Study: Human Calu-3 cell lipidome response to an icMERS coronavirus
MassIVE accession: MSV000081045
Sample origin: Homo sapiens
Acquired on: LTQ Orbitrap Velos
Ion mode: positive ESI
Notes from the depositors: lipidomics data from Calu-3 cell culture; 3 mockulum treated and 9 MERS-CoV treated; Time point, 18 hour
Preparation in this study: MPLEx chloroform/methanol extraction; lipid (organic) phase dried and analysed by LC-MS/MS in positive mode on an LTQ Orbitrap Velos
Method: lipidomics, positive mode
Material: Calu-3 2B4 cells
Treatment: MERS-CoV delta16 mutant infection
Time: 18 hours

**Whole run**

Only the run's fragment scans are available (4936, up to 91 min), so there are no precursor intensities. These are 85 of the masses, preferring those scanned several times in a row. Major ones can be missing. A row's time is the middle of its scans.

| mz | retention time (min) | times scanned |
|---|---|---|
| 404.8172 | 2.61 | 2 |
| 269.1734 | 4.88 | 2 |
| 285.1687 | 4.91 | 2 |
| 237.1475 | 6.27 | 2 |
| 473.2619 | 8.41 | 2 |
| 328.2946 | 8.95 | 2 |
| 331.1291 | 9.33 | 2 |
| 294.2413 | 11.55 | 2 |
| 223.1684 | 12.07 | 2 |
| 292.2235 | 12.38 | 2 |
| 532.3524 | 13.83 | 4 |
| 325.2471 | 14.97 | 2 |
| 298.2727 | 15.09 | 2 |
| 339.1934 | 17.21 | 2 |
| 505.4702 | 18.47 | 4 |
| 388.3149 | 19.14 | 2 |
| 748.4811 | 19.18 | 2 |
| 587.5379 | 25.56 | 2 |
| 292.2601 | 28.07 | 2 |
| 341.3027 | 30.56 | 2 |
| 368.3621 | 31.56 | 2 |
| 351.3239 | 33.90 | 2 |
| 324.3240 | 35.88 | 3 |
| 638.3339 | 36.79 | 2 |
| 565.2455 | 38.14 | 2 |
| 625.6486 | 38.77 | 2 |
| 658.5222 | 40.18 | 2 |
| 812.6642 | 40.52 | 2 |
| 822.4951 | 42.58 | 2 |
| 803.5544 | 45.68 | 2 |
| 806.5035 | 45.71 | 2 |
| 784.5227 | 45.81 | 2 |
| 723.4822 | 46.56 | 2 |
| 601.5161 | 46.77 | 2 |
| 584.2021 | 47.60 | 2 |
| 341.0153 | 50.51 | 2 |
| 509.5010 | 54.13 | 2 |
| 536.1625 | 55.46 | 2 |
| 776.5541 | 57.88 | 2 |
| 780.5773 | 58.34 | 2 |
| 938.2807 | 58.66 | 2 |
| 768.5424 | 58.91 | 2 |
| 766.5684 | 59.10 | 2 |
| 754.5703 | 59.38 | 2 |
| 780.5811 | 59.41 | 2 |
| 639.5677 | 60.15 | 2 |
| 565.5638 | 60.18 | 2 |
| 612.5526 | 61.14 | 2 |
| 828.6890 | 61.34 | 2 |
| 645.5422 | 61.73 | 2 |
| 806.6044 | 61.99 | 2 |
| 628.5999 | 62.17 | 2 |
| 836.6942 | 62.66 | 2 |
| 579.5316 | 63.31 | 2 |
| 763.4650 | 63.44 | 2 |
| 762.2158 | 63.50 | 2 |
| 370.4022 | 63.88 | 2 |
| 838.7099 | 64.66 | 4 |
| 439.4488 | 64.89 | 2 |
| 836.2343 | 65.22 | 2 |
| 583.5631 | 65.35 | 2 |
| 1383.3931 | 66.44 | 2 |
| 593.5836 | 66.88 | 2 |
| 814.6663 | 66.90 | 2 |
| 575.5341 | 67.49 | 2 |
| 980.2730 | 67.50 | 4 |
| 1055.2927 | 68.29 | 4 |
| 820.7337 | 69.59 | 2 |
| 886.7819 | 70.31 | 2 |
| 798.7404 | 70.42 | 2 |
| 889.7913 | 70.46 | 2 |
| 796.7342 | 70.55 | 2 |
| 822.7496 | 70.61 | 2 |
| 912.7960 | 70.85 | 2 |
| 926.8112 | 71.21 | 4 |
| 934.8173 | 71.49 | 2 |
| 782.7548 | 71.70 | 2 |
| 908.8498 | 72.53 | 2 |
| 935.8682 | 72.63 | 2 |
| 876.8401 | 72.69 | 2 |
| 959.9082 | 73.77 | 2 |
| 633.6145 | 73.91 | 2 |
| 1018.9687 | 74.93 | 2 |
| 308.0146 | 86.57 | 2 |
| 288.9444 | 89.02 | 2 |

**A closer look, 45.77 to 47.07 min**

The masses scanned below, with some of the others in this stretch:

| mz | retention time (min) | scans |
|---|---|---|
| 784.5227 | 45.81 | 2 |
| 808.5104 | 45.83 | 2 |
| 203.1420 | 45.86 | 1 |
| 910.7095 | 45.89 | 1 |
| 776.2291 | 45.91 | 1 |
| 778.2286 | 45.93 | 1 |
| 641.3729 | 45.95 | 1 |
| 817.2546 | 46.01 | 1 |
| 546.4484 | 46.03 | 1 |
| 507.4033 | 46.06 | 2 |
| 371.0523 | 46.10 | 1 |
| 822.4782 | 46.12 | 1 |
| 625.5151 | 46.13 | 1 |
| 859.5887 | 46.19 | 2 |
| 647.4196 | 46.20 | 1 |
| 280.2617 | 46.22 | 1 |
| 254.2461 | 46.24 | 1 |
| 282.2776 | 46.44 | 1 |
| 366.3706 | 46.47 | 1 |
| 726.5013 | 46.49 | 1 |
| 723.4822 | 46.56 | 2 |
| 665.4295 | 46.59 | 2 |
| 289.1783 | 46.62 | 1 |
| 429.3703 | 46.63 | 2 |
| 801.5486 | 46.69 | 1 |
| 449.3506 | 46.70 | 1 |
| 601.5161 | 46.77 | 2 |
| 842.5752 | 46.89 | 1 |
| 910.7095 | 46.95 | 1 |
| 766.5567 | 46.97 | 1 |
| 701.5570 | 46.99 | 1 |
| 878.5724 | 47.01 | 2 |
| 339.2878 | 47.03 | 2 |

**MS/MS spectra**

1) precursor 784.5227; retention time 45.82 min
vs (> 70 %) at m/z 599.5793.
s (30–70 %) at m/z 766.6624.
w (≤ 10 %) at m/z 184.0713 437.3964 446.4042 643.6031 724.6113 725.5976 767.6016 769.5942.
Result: Ion formula probably C48H70N3O6+. This ion alone may not settle the call. Much of the strong signal is not assigned to this ion.

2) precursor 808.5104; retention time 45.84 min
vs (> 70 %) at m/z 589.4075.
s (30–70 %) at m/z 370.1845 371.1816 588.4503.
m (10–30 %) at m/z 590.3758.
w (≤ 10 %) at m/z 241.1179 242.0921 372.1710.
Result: [M+Na]+ of C48H69N3O6; best candidate, uncertain: Irganox 3114, CC(C)(C)c1cc(Cn2c(=O)n(Cc3cc(C(C)(C)C)c(O)c(C(C)(C)C)c3)c(=O)n(Cc3cc(C(C)(C)C)c(O)c(C(C)(C)C)c3)c2=O)cc(C(C)(C)C)c1O. What was isolated is the M+2 isotope of that ion.

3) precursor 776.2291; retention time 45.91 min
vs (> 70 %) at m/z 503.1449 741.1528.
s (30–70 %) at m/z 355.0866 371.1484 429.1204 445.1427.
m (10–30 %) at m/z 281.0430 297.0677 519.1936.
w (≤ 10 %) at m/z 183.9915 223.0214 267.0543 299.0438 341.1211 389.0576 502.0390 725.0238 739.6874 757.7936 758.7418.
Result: Likely siloxane background ion. A better scan would help confirm this.

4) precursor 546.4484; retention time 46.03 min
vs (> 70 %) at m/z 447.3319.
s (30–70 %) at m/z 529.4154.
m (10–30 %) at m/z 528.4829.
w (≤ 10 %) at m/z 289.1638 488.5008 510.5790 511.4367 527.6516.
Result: Ion formula probably C34H60NO4+. A better scan would help confirm this.
Fragment ions:
447.3319 C27H45NO4+•

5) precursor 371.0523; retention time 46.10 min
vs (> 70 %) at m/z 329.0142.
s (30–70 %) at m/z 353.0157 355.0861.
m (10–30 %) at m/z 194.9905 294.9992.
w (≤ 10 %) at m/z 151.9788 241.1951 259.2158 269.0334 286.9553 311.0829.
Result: Likely metal adduct ion. A better scan would help confirm this.

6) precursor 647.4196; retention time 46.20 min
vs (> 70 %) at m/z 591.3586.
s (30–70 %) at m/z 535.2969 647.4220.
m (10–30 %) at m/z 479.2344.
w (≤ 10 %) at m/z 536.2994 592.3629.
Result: Mass differences fit C4H8 to 591.3586. Candidate ion formulas, none certain: C30H63O14+ 0.38. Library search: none.

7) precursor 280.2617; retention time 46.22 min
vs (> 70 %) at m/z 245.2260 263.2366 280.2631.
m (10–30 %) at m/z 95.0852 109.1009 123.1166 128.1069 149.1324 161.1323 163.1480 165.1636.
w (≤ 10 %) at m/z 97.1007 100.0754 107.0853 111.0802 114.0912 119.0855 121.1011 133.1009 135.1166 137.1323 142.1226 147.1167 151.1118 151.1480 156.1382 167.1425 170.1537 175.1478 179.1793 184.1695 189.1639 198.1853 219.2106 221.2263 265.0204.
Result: Likely the lipid FA 18:2 amide (C18H33NO, [M+H]+).
Fragment ions:
280.2631 precursor
263.2366 C18H31O+
245.2260 C18H29+
221.2263 C16H29+
219.2106 C16H27+
198.1853 C12H24NO+
184.1695 C11H22NO+
179.1793 C13H23+
170.1537 C10H20NO+
165.1636 C12H21+
163.1480 C12H19+
156.1382 C9H18NO+
151.1480 C11H19+
149.1324 C11H17+
147.1167 C11H15+
142.1226 C8H16NO+
137.1323 C10H17+
135.1166 C10H15+
133.1009 C10H13+
128.1069 C7H14NO+
123.1166 C9H15+
121.1011 C9H13+
119.0855 C9H11+
114.0912 C6H12NO+
109.1009 C8H13+
100.0754 C5H10NO+
97.1007 C7H13+
95.0852 C7H11+

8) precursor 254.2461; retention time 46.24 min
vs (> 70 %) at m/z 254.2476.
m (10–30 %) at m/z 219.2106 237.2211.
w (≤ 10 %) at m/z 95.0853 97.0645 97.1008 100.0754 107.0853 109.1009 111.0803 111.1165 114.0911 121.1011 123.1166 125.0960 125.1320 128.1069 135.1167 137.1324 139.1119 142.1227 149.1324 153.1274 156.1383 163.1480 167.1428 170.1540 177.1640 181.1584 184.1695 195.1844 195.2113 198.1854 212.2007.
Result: A weak lead: FA 16:1 amide, C16H31NO, [M+H]+.
Fragment ions:
254.2476 precursor
237.2211 C16H29O+
219.2106 C16H27+
198.1854 C12H24NO+
184.1695 C11H22NO+
181.1584 C12H21O+
177.1640 C13H21+
170.1540 C10H20NO+
167.1428 C11H19O+
156.1383 C9H18NO+
153.1274 C10H17O+
142.1227 C8H16NO+
139.1119 C9H15O+
137.1324 C10H17+
135.1167 C10H15+
128.1069 C7H14NO+
125.0960 C8H13O+
123.1166 C9H15+
121.1011 C9H13+
114.0911 C6H12NO+
111.1165 C8H15+
111.0803 C7H11O+
109.1009 C8H13+
107.0853 C8H11+
100.0754 C5H10NO+
97.1008 C7H13+
97.0645 C6H9O+
95.0853 C7H11+

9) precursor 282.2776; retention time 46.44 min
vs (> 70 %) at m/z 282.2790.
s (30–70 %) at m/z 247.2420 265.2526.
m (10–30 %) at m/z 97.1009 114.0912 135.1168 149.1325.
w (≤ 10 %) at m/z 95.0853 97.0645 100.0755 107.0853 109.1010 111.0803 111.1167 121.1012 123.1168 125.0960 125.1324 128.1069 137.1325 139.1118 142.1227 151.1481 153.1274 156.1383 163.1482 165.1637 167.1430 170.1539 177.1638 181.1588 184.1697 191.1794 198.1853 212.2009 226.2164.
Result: A weak lead: FA 18:1 amide, C18H35NO, [M+H]+.
Fragment ions:
282.2790 precursor
265.2526 C18H33O+
247.2420 C18H31+
226.2164 C14H28NO+
212.2009 C13H26NO+
198.1853 C12H24NO+
184.1697 C11H22NO+
181.1588 C12H21O+
170.1539 C10H20NO+
167.1430 C11H19O+
165.1637 C12H21+
156.1383 C9H18NO+
153.1274 C10H17O+
151.1481 C11H19+
149.1325 C11H17+
142.1227 C8H16NO+
139.1118 C9H15O+
137.1325 C10H17+
135.1168 C10H15+
128.1069 C7H14NO+
125.1324 C9H17+
125.0960 C8H13O+
123.1168 C9H15+
121.1012 C9H13+
114.0912 C6H12NO+
111.1167 C8H15+
111.0803 C7H11O+
109.1010 C8H13+
107.0853 C8H11+
100.0755 C5H10NO+
97.1009 C7H13+
97.0645 C6H9O+
95.0853 C7H11+

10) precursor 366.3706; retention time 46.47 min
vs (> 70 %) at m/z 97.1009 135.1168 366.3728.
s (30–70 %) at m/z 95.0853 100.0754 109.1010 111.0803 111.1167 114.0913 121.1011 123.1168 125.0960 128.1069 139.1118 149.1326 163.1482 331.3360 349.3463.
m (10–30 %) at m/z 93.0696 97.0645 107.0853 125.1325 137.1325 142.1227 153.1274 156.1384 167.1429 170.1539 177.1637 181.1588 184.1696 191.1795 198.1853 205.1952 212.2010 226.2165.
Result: A weak lead: FA 24:1 amide, C24H47NO, [M+H]+.
Fragment ions:
366.3728 precursor
349.3463 C24H45O+
331.3360 C24H43+
226.2165 C14H28NO+
212.2010 C13H26NO+
198.1853 C12H24NO+
191.1795 C14H23+
184.1696 C11H22NO+
181.1588 C12H21O+
177.1637 C13H21+
170.1539 C10H20NO+
167.1429 C11H19O+
163.1482 C12H19+
156.1384 C9H18NO+
153.1274 C10H17O+
149.1326 C11H17+
142.1227 C8H16NO+
139.1118 C9H15O+
137.1325 C10H17+
135.1168 C10H15+
128.1069 C7H14NO+
125.1325 C9H17+
125.0960 C8H13O+
123.1168 C9H15+
121.1011 C9H13+
114.0913 C6H12NO+
111.1167 C8H15+
111.0803 C7H11O+
109.1010 C8H13+
107.0853 C8H11+
100.0754 C5H10NO+
97.1009 C7H13+
97.0645 C6H9O+
95.0853 C7H11+
93.0696 C7H9+

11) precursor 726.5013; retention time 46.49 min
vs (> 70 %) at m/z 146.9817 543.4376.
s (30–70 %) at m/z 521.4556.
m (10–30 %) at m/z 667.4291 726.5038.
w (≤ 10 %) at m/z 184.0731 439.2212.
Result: C38H74NNaO8P+; most likely C38H74NO8P as [M+Na]+. No structure assigned.
Fragment ions:
726.5038 precursor
667.4291 C35H65NaO8P+
543.4376 C33H60NaO4+
439.2212 C21H37NaO6P+
146.9817 C2H5NaO4P+

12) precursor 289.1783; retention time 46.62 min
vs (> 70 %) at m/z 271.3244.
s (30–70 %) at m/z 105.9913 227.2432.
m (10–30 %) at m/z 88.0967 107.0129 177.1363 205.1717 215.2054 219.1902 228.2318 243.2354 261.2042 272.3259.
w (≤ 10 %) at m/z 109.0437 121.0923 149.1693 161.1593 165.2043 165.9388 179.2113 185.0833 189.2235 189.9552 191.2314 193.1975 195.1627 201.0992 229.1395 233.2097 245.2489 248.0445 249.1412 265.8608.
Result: Ion formula probably C18H25O3+. A better scan would help confirm this. Much of the strong signal is not assigned to this ion.

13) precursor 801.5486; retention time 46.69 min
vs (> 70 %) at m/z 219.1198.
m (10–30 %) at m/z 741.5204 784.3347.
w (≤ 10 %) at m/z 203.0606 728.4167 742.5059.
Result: Ion formula probably C48H73N4O6+. This ion alone may not settle the call.

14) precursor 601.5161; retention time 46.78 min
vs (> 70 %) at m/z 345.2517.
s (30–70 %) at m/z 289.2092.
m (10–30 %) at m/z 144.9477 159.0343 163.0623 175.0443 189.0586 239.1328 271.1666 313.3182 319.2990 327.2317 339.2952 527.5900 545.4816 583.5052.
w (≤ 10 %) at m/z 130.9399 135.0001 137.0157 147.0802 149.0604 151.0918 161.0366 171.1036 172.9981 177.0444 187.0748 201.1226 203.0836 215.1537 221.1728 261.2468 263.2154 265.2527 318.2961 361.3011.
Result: Ion formula C39H69O4+; adduct and structure open. A better scan would help confirm this. Much of the strong signal is not assigned to this ion.

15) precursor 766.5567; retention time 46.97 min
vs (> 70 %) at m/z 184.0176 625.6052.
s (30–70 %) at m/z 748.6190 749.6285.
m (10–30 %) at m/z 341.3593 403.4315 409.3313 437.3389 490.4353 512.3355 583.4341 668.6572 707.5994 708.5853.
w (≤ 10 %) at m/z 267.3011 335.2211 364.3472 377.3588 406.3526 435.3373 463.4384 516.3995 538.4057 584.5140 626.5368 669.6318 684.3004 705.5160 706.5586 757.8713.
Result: Ion formula probably C40H81NO10P+. A better scan would help confirm this.

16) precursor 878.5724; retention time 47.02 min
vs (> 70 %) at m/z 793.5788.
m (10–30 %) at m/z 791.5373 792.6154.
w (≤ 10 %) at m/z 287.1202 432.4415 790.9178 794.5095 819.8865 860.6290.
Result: Ion formula probably C45H85NO13P+. This ion alone may not settle the call.

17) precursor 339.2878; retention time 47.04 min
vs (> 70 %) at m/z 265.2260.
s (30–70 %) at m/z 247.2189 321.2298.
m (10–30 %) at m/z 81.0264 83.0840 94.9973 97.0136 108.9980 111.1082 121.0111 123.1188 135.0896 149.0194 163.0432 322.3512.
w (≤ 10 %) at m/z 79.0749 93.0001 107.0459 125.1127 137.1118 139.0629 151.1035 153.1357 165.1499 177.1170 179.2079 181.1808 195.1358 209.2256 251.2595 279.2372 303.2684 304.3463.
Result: Ion formula C21H39O3+; adduct and structure open. A better scan would help confirm this. Much of the strong signal is not assigned to this ion.

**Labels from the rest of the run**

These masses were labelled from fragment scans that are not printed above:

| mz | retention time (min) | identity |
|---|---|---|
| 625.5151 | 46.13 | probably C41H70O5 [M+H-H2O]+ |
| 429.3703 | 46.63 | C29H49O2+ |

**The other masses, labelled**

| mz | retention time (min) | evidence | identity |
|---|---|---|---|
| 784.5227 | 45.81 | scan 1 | tentatively C48H70N3O6+ (the spectrum may be mixed) |
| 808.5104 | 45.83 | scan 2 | perhaps an isotope peak of C48H69N3NaO6+ |
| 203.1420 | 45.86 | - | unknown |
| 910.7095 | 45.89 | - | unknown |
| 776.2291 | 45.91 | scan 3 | probably a siloxane background ion |
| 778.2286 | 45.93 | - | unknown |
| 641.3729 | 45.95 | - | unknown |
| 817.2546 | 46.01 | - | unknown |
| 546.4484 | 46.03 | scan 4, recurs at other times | tentatively C34H60NO4+ (perhaps background, or a peak's tail) |
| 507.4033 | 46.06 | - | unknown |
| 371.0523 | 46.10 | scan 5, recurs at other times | probably a metal adduct ion (perhaps background, or a peak's tail) |
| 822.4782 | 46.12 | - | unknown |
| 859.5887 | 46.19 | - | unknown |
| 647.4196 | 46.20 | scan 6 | unknown |
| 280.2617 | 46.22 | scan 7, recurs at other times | likely FA 18:2 amide, C18H33NO [M+H]+ (perhaps background, or a peak's tail) |
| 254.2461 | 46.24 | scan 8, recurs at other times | tentatively FA 16:1 amide, C16H31NO [M+H]+ (perhaps background, or a peak's tail) |
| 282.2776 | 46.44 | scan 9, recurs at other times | tentatively FA 18:1 amide, C18H35NO [M+H]+, usually a lab contaminant (perhaps background, or a peak's tail) |
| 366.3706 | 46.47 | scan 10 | tentatively FA 24:1 amide, C24H47NO [M+H]+, usually a lab contaminant |
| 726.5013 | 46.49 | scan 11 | probably C38H74NO8P [M+Na]+ |
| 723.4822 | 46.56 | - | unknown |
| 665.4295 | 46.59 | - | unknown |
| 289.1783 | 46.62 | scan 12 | tentatively C18H25O3+ (the spectrum may be mixed) |
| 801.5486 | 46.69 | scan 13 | tentatively C48H73N4O6+ |
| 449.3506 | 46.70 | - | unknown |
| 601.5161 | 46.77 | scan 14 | probably C39H69O4+ (the spectrum may be mixed) |
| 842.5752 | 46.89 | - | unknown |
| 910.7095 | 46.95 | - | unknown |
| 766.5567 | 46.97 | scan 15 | tentatively C40H81NO10P+ |
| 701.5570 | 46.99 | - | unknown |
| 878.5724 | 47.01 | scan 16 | tentatively C45H85NO13P+ |
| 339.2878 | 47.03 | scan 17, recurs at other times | probably C21H39O3+ (the spectrum may be mixed) (perhaps background, or a peak's tail) |